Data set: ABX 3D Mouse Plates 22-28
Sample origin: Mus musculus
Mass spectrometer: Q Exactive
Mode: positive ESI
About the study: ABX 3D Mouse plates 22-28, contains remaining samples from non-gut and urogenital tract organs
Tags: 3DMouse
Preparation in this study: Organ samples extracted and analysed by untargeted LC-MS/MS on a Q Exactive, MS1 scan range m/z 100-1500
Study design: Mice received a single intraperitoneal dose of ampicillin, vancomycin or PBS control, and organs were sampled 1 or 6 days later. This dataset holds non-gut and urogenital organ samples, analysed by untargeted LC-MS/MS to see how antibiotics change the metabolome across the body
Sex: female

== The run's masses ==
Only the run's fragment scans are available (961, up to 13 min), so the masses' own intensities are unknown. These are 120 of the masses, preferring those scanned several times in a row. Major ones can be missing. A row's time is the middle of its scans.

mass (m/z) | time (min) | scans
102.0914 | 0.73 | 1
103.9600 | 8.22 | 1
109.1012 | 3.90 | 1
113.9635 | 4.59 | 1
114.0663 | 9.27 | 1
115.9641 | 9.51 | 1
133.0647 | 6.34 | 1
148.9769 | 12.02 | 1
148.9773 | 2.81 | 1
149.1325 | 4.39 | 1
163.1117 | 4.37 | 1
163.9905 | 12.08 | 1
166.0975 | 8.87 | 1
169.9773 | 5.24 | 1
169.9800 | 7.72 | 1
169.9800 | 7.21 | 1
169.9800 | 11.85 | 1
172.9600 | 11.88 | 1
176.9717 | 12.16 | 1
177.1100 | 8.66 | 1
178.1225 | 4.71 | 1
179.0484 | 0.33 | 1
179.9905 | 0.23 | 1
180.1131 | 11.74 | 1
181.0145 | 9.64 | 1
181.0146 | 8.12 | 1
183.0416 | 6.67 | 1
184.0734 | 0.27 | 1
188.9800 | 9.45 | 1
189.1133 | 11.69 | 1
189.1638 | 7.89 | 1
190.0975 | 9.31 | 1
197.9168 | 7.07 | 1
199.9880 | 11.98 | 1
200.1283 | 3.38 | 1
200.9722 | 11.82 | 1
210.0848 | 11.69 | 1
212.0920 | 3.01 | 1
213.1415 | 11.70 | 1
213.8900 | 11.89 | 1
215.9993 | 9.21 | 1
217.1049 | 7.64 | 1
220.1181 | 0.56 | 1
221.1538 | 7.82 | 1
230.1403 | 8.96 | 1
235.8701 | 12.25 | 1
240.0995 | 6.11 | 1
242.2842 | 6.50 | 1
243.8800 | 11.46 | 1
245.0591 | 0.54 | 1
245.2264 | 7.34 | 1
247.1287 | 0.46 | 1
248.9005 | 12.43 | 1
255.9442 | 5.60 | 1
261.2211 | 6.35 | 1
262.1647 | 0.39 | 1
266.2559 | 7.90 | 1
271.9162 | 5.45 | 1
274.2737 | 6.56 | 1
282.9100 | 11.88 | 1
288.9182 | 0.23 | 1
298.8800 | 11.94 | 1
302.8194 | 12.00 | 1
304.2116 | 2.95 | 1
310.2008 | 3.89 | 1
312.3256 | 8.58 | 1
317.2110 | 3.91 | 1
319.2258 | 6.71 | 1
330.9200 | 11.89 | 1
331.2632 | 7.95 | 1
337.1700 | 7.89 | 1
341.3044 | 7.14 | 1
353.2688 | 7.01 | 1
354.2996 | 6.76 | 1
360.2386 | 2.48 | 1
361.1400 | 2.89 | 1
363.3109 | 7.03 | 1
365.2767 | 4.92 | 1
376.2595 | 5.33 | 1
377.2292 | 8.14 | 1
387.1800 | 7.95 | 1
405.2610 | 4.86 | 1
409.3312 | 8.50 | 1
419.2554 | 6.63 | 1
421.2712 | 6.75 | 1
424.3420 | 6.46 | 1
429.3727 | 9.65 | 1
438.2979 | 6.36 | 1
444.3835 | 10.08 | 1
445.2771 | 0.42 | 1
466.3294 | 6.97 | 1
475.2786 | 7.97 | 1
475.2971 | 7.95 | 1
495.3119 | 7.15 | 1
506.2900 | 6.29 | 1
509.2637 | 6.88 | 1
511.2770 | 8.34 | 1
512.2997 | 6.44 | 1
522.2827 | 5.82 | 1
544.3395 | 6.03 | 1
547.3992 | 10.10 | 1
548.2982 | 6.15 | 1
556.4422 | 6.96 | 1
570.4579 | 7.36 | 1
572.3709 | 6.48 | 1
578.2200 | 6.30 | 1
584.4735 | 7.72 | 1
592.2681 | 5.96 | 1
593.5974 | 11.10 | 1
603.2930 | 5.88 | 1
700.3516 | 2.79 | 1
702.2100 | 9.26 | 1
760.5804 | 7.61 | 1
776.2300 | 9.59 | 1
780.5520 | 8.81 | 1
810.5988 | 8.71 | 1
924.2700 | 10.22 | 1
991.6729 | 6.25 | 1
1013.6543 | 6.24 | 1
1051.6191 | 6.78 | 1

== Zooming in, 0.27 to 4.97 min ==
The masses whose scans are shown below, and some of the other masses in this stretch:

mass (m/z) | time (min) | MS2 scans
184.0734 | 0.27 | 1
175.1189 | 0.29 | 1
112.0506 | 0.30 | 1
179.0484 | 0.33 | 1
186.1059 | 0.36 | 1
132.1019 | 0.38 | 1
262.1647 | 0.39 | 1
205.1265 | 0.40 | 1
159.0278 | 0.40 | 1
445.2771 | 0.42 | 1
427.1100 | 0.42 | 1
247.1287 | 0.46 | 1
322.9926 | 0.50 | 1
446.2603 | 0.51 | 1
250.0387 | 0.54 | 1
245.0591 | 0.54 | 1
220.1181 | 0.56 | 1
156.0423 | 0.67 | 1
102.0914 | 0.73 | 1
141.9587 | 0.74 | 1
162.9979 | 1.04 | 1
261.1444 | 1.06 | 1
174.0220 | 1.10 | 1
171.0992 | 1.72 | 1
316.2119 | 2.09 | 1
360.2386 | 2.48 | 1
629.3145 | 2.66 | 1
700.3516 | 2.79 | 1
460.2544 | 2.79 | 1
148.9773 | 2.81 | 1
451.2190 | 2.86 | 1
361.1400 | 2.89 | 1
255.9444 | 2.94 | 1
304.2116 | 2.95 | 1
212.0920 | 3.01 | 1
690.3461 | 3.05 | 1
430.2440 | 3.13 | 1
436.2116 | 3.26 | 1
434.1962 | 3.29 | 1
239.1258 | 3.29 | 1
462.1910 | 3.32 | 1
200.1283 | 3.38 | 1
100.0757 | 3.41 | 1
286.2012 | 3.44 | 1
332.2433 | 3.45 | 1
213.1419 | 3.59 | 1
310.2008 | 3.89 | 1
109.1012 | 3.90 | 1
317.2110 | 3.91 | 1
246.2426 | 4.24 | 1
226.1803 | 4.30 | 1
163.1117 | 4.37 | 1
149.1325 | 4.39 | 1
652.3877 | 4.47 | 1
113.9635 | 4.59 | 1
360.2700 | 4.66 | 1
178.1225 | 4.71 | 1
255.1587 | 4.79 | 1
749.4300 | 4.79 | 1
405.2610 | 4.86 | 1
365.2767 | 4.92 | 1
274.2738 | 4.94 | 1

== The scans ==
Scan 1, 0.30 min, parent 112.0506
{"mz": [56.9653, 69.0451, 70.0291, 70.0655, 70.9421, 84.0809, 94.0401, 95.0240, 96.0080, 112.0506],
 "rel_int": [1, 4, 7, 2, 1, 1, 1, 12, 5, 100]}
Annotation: [M+H]+ of C4H5N3O, probably Cytosine, N=c1ccnc(O)[nH]1. Estimated probability 0.73. Class: Diazines.
Chance of each structure for C4H5N3O [M+H]+:
Cytosine, N=c1ccnc(O)[nH]1: 73%
Isocytosine, Nc1nc(=O)cc[nH]1: 4%
none of these: 23%
Peaks:
m/z 112.0506 precursor
m/z 95.0240 C4H3N2O+ (loss of NH3)
m/z 94.0401 C4H4N3+ (loss of H2O)
m/z 70.0291 C3H4NO+ (loss of CH2N2)
m/z 69.0451 C3H5N2+ (loss of HNCO)

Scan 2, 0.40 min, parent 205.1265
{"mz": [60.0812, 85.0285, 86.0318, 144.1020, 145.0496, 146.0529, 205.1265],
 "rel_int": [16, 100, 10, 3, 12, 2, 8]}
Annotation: Ion formula C9H18NO4+; adduct and structure open. Estimated probability 0.98. Class: Carboxylic acids and derivatives. The selected precursor is its M+1 isotope peak.

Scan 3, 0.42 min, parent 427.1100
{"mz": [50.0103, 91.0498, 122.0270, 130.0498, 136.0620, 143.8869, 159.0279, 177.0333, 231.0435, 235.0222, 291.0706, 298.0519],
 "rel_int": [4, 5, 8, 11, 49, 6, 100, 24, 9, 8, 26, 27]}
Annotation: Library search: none. Formula: undetermined. Low-mass fragments fit 136.0620 C5H6N5+, 130.0498 C5H8NO3+. Commonly read as 136.0620 (protonated adenine), though other structures fit.

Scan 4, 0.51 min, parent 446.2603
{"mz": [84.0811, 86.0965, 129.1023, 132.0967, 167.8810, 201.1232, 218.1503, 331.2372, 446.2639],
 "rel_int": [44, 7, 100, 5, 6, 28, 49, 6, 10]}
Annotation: Likely formula C19H35N5O7 ([M+H]+, ion C19H36N5O7+). Estimated probability 0.99. Class: Polypeptides.
Peaks:
m/z 446.2639 precursor
m/z 218.1503 C9H20N3O3+
m/z 201.1232 C9H17N2O3+
m/z 129.1023 C6H13N2O+
m/z 86.0965 C5H12N+
m/z 84.0811 C5H10N+

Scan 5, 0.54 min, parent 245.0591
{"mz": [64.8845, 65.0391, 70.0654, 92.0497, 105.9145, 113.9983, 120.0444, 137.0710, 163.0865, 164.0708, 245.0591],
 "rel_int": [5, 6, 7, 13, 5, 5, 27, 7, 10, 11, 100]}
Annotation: Likely formula C9H12N2O4S ([M+H]+, ion C9H13N2O4S+). Estimated probability 0.87.
Chance of each structure for C9H12N2O4S [M+H]+:
O=C(Cc1cccnc1)NCCS(=O)(=O)O (in silico): 13%
none of these: 87%
Peaks:
m/z 245.0591 precursor
m/z 164.0708 C9H10NO2+ (loss of H3NO2S)
m/z 163.0865 C9H11N2O+ (loss of H2O3S)
m/z 137.0710 C7H9N2O+
m/z 120.0444 C7H6NO+
m/z 92.0497 C6H6N+
m/z 70.0654 C4H8N+
m/z 65.0391 C5H5+

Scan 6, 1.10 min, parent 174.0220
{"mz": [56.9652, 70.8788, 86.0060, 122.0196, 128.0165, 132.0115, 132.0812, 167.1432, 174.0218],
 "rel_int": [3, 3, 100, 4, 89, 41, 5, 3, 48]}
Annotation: Likely formula C6H7NO3S ([M+H]+, ion C6H8NO3S+). Estimated probability 0.77.
Chance of each structure for C6H7NO3S [M+H]+:
CC(=O)C1=NC(C(=O)O)CS1 (in silico): 21%
7-oxo-4-thia-1-azabicyclo[3.2.0]heptane-2-carboxylic acid, O=C(O)C1CSC2CC(=O)N21: 7%
none of these: 72%
Peaks:
m/z 174.0218 precursor
m/z 132.0115 C4H6NO2S+ (loss of C2H2O)
m/z 128.0165 C5H6NOS+ (loss of CH2O2)
m/z 86.0060 C3H4NS+ (loss of C3H4O3)

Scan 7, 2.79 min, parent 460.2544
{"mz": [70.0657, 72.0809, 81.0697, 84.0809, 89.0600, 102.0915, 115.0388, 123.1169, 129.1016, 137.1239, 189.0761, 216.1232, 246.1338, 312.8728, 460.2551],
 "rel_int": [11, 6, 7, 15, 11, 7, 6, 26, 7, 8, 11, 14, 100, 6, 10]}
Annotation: Likely formula C22H37NO9 ([M+H]+, ion C22H38NO9+). A better scan would help confirm this. Estimated probability 0.79.
Chance of each structure for C22H37NO9 [M+H]+:
COC(=O)CCC(=O)OC1CC(C)(C)N(CCOC(=O)CCC(=O)OCCO)C(C)(C)C1 (in silico): 15%
none of these: 85%
Peaks:
m/z 460.2551 precursor
m/z 246.1338 C11H20NO5+
m/z 216.1232 C10H18NO4+
m/z 189.0761 C8H13O5+
m/z 123.1169 C9H15+
m/z 115.0388 C5H7O3+
m/z 102.0915 C5H12NO+
m/z 89.0600 C4H9O2+
m/z 84.0809 C5H10N+
m/z 81.0697 C6H9+
m/z 72.0809 C4H10N+
m/z 70.0657 C4H8N+

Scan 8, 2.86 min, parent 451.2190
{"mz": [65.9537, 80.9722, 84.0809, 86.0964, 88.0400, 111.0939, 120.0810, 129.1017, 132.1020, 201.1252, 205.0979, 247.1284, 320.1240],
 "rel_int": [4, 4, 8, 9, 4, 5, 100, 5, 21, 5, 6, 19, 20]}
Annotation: Likely formula C21H30N4O7 ([M+H]+, ion C21H31N4O7+). Estimated probability 0.95.
Chance of each structure for C21H30N4O7 [M+H]+:
CCC(C)C(NC(=O)C(CC(=O)O)NC(=O)CNC(=O)C(N)Cc1ccccc1)C(=O)O (in silico): 12%
CC(C)CC(NC(=O)C(CC(=O)O)NC(=O)CNC(=O)C(N)Cc1ccccc1)C(=O)O (in silico): 3%
none of these: 85%
Peaks:
m/z 320.1240 C15H18N3O5+
m/z 247.1284 C10H19N2O5+
m/z 205.0979 C11H13N2O2+
m/z 132.1020 C6H14NO2+
m/z 129.1017 C6H13N2O+
m/z 120.0810 C8H10N+
m/z 88.0400 C3H6NO2+
m/z 86.0964 C5H12N+
m/z 84.0809 C5H10N+

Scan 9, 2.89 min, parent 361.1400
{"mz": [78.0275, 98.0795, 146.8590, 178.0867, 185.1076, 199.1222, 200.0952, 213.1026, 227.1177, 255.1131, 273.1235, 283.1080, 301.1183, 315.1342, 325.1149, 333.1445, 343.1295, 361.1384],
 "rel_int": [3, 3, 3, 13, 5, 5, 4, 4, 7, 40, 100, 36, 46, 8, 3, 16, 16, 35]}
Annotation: Likely formula C18H20N2O6 ([M+H]+, ion C18H21N2O6+). Estimated probability 0.96.
Chance of each structure for C18H20N2O6 [M+H]+:
CC1=C(CCC(=O)O)C(=Cc2[nH]c(C=O)c(C)c2CCC(=O)O)NC1=O (in silico): 9%
Cc1c(-c2[nH]c(C=O)c(CCC(=O)O)c2C)[nH]c(C=O)c1CCC(=O)O (in silico): 3%
Cc1c(C=O)[nH]c(-c2[nH]c(C=O)c(C)c2CCC(=O)O)c1CCC(=O)O (in silico): 3%
none of these: 85%
Peaks:
m/z 361.1384 precursor
m/z 343.1295 C18H19N2O5+ (loss of H2O)
m/z 333.1445 C17H21N2O5+ (loss of CO)
m/z 315.1342 C17H19N2O4+ (loss of CH2O2)
m/z 301.1183 C16H17N2O4+ (loss of C2H4O2)
m/z 283.1080 C16H15N2O3+ (loss of C2H6O3)
m/z 273.1235 C15H17N2O3+ (loss of C3H4O3)
m/z 255.1131 C15H15N2O2+
m/z 227.1177 C14H15N2O+
m/z 199.1222 C13H15N2+
m/z 185.1076 C12H13N2+
m/z 178.0867 C10H12NO2+

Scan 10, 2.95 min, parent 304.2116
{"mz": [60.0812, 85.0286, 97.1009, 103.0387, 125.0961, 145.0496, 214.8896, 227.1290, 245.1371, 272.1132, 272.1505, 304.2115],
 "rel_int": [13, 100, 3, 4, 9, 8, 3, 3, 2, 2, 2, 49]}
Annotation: [M+H]+ of CAR 8:0;O, C15H29NO5 (rule-based lipid annotation).
Peaks:
m/z 304.2115 precursor
m/z 145.0496 C6H9O4+
m/z 125.0961 C8H13O+
m/z 103.0387 C4H7O3+
m/z 85.0286 C4H5O2+
m/z 60.0812 C3H10N+

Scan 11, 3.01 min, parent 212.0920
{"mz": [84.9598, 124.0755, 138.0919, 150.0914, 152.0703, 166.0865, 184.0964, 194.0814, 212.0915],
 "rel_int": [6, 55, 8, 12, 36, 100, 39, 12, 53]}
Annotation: Likely formula C10H13NO4 ([M+H]+, ion C10H14NO4+). Estimated probability 0.86.
Peaks:
m/z 212.0915 precursor
m/z 194.0814 C10H12NO3+ (loss of H2O)
m/z 184.0964 C9H14NO3+ (loss of CO)
m/z 166.0865 C9H12NO2+ (loss of CH2O2)
m/z 152.0703 C8H10NO2+ (loss of C2H4O2)
m/z 150.0914 C9H12NO+ (loss of CH2O3)
m/z 138.0919 C8H12NO+ (loss of C2H2O3)
m/z 124.0755 C7H10NO+ (loss of C3H4O3)

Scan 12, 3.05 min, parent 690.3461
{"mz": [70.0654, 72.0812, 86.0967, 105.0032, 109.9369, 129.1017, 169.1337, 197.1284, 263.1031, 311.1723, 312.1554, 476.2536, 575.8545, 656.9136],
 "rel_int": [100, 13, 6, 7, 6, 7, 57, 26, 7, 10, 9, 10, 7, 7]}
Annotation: Likely formula C32H47N7O10 ([M+H]+, ion C32H48N7O10+). Estimated probability 0.96. Class: Carboxylic acids and derivatives.
Chance of each structure for C32H47N7O10 [M+H]+:
CC(C)C(N)C(=O)NC(CC(=O)O)C(=O)N1CCCC1C(=O)NC(C(=O)NC(CC(N)=O)C(=O)NC(Cc1ccccc1)C(=O)O)C(C)C (in silico): 21%
none of these: 79%
Peaks:
m/z 476.2536 C28H34N3O4+
m/z 312.1554 C14H22N3O5+
m/z 311.1723 C14H23N4O4+
m/z 197.1284 C10H17N2O2+
m/z 169.1337 C9H17N2O+
m/z 129.1017 C6H13N2O+
m/z 86.0967 C5H12N+
m/z 72.0812 C4H10N+
m/z 70.0654 C4H8N+

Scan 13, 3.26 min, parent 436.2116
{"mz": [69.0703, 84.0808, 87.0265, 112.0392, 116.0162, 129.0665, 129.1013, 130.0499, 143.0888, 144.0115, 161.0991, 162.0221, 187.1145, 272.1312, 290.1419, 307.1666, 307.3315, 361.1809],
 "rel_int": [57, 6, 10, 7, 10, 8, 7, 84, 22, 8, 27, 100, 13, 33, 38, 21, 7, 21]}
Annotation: Likely formula C18H33N3O7S ([M+H]+, ion C18H34N3O7S+). Estimated probability 0.98. Class: Carboxylic acids and derivatives.
Peaks:
m/z 361.1809 C16H29N2O5S+ (loss of C2H5NO2)
m/z 307.1666 C16H23N2O4+
m/z 290.1419 C13H24NO4S+
m/z 272.1312 C13H22NO3S+
m/z 187.1145 C10H19OS+
m/z 162.0221 C5H8NO3S+
m/z 161.0991 C8H17OS+
m/z 144.0115 C5H6NO2S+
m/z 143.0888 C8H15S+
m/z 130.0499 C5H8NO3+
m/z 129.0665 C5H9N2O2+
m/z 116.0162 C4H6NOS+
m/z 112.0392 C5H6NO2+
m/z 87.0265 C4H7S+
m/z 84.0808 C5H10N+
m/z 69.0703 C5H9+

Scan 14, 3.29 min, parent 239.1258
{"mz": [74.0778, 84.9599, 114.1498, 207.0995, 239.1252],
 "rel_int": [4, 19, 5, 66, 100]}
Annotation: Best ion formula, uncertain: C11H20NaO4+. A better scan would help confirm this. Estimated probability 0.84.
Peaks:
m/z 239.1252 precursor
m/z 207.0995 C10H16NaO3+ (loss of CH4O)

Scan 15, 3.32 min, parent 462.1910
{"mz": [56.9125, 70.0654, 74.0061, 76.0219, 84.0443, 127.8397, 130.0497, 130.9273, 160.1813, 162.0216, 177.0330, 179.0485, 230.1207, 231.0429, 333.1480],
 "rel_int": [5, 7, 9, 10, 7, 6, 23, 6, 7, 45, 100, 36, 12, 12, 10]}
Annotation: Likely formula C19H31N3O8S ([M+H]+, ion C19H32N3O8S+). Estimated probability 0.87. Class: Carboxylic acids and derivatives.
Peaks:
m/z 333.1480 C14H25N2O5S+
m/z 230.1207 C11H20NO2S+
m/z 162.0216 C5H8NO3S+
m/z 160.1813 C8H22N3+
m/z 130.0497 C5H8NO3+
m/z 84.0443 C4H6NO+
m/z 76.0219 C2H6NS+
m/z 74.0061 C2H4NS+
m/z 70.0654 C4H8N+

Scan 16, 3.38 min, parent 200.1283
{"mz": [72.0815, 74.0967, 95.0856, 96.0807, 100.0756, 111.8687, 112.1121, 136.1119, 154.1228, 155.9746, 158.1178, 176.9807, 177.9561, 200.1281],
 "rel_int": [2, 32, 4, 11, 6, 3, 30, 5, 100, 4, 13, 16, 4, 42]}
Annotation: Likely formula C10H17NO3 ([M+H]+, ion C10H18NO3+). Estimated probability 0.97. Class: Carboxylic acids and derivatives.
Chance of each structure for C10H17NO3 [M+H]+:
CC(=O)CC(C)=NC(C(=O)O)C(C)C (in silico): 15%
none of these: 85%
Peaks:
m/z 200.1281 precursor
m/z 158.1178 C8H16NO2+ (loss of C2H2O)
m/z 154.1228 C9H16NO+ (loss of CH2O2)
m/z 136.1119 C9H14N+ (loss of CH2O2 + H2O)
m/z 112.1121 C7H14N+ (loss of C3H4O3)
m/z 100.0756 C5H10NO+
m/z 96.0807 C6H10N+
m/z 95.0856 C7H11+
m/z 74.0967 C4H12N+

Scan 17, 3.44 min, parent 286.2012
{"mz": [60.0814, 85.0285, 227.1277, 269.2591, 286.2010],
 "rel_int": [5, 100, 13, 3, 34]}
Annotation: Ion formula C15H28NO4+; adduct and structure open. Estimated probability 1.00. Class: Fatty Acyls.
Peaks:
m/z 286.2010 precursor
m/z 227.1277 C12H19O4+ (loss of C3H9N)
m/z 85.0285 C4H5O2+
m/z 60.0814 C3H10N+

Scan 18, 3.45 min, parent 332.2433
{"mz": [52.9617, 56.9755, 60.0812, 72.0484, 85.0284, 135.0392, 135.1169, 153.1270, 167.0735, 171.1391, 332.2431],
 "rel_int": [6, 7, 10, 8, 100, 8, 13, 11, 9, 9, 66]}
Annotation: acylcarnitine; CAR 10:0;O; C17H33NO5; [M+H]+.
Peaks:
m/z 332.2431 precursor
m/z 171.1391 C10H19O2+
m/z 153.1270 C10H17O+
m/z 135.1169 C10H15+
m/z 85.0284 C4H5O2+
m/z 60.0812 C3H10N+

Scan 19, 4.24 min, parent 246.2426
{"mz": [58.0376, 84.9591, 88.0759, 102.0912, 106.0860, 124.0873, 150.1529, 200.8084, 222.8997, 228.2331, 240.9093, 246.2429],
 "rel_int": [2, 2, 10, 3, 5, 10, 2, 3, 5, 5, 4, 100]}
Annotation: Ion formula C14H32NO2+; adduct and structure open. A better scan would help confirm this.

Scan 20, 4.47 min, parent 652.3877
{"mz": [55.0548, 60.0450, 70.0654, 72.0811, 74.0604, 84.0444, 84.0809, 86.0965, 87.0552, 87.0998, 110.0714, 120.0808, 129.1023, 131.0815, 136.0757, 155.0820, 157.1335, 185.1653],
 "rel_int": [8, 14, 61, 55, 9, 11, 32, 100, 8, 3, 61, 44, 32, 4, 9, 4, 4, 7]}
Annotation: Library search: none. Formula: undetermined. Low-mass fragments fit 136.0757 C8H10NO+, 129.1023 C6H13N2O+, 120.0808 C8H10N+, 110.0714 C5H8N3+, 87.0552 C3H7N2O+, 86.0965 C5H12N+, 84.0809 C5H10N+, 84.0444 C4H6NO+, 74.0604 C3H8NO+, 72.0811 C4H10N+, 70.0654 C4H8N+, 60.0450 C2H6NO+, 55.0548 C4H7+. Commonly read as 120.0808 (phenylalanine immonium), 110.0714 (histidine immonium), 86.0965 (leucine or isoleucine immonium), though other structures fit.

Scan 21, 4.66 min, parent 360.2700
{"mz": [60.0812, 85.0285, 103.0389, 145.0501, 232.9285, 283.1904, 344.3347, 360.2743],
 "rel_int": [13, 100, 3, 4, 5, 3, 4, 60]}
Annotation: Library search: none. Formula: undetermined. Low-mass fragments fit 85.0285 C4H5O2+, 60.0812 C3H10N+. Commonly read as 85.0285 (the acylcarnitine marker), though other structures fit.

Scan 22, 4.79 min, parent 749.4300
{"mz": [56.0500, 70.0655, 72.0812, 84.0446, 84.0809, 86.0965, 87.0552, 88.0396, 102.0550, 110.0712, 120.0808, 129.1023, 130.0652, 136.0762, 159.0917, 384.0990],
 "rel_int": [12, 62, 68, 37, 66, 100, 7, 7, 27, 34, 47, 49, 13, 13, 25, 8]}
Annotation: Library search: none. Tentative formulas, best first: C36H62N4NaO11+, score 0.08. Low-mass fragments fit 159.0917 C10H11N2+, 136.0762 C8H10NO+, 130.0652 C9H8N+, 129.1023 C6H13N2O+, 120.0808 C8H10N+, 110.0712 C5H8N3+, 102.0550 C4H8NO2+, 88.0396 C3H6NO2+, 87.0552 C3H7N2O+, 86.0965 C5H12N+, 84.0809 C5H10N+, 84.0446 C4H6NO+, 72.0812 C4H10N+, 70.0655 C4H8N+, 56.0500 C3H6N+. Commonly read as 159.0917 (tryptophan immonium), 120.0808 (phenylalanine immonium), 110.0712 (histidine immonium), though other structures fit.

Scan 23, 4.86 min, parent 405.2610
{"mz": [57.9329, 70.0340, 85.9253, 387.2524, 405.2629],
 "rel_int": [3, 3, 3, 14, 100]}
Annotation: Likely formula C22H38O5 ([M+Na]+, ion C22H38NaO5+). Estimated probability 0.77.
Chance of each structure for C22H38O5 [M+Na]+:
misoprostol, CCCCC(C)(O)CC=CC1C(O)CC(=O)C1CCCCCCC(=O)OC: 32%
15(R)-15-methyl Prostaglandin F2-alpha methyl ester, CCCCCC(C)(O)C=CC1C(O)CC(O)C1CC=CCCCC(=O)OC: 8%
none of these: 60%
Peaks:
m/z 405.2629 precursor
m/z 387.2524 C22H36NaO4+ (loss of H2O)

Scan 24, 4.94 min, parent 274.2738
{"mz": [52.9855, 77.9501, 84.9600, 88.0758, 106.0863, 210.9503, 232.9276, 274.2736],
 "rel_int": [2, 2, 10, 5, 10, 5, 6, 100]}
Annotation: Best ion formula, uncertain: C16H36NO2+.

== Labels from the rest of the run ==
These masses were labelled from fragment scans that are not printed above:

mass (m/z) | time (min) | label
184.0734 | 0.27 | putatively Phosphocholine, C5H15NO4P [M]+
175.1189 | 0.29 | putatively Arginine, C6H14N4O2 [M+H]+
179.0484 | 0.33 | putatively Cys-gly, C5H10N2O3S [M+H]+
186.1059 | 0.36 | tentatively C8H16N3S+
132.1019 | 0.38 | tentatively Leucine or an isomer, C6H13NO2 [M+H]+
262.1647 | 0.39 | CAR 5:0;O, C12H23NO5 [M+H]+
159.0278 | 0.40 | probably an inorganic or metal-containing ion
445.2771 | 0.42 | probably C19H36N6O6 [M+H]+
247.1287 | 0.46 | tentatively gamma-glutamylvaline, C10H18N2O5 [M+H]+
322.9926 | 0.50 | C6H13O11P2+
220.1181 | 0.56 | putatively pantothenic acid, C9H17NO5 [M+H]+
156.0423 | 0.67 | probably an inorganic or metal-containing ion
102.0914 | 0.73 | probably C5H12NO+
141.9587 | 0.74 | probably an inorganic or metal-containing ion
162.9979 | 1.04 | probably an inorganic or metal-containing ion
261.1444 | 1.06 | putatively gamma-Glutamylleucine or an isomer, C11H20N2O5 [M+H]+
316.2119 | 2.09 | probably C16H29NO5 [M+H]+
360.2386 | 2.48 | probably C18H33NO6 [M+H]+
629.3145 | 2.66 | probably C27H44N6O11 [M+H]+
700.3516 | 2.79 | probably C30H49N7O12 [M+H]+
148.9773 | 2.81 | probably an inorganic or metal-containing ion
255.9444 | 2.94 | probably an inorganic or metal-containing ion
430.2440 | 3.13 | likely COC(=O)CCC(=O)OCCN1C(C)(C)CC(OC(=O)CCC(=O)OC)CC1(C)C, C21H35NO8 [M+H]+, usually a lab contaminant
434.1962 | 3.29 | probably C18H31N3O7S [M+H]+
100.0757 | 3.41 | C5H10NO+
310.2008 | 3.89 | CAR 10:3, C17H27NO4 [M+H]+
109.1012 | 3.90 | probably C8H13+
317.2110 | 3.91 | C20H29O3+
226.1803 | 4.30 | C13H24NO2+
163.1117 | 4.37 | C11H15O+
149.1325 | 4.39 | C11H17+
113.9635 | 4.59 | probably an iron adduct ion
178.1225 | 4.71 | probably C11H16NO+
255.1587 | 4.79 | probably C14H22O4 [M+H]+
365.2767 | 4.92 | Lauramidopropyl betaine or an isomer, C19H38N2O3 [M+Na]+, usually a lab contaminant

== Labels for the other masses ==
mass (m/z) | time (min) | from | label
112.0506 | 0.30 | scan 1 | likely Cytosine, C4H5N3O [M+H]+
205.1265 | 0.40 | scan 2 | perhaps an isotope peak of C9H18NO4+
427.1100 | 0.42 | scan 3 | unknown
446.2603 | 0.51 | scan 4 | probably C19H35N5O7 [M+H]+
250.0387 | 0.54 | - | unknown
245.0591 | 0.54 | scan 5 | probably C9H12N2O4S [M+H]+
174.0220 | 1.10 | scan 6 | probably C6H7NO3S [M+H]+
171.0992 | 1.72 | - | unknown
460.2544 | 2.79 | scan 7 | probably C22H37NO9 [M+H]+
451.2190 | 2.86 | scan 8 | probably C21H30N4O7 [M+H]+
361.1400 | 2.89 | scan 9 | probably C18H20N2O6 [M+H]+
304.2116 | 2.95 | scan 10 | CAR 8:0;O, C15H29NO5 [M+H]+
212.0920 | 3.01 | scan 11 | probably C10H13NO4 [M+H]+
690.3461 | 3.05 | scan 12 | probably C32H47N7O10 [M+H]+
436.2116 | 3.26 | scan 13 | probably C18H33N3O7S [M+H]+
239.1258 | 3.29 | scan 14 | tentatively C11H20NaO4+
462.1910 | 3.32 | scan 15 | probably C19H31N3O8S [M+H]+
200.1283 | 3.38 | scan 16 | probably C10H17NO3 [M+H]+
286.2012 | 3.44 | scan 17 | C15H28NO4+
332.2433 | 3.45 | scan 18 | CAR 10:0;O, C17H33NO5 [M+H]+
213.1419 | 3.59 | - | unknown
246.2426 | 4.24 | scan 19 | probably C14H32NO2+
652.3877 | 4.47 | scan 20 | unknown
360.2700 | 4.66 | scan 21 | unknown
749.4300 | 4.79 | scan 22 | unknown
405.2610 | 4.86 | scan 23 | probably C22H38O5 [M+Na]+
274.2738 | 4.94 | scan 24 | tentatively C16H36NO2+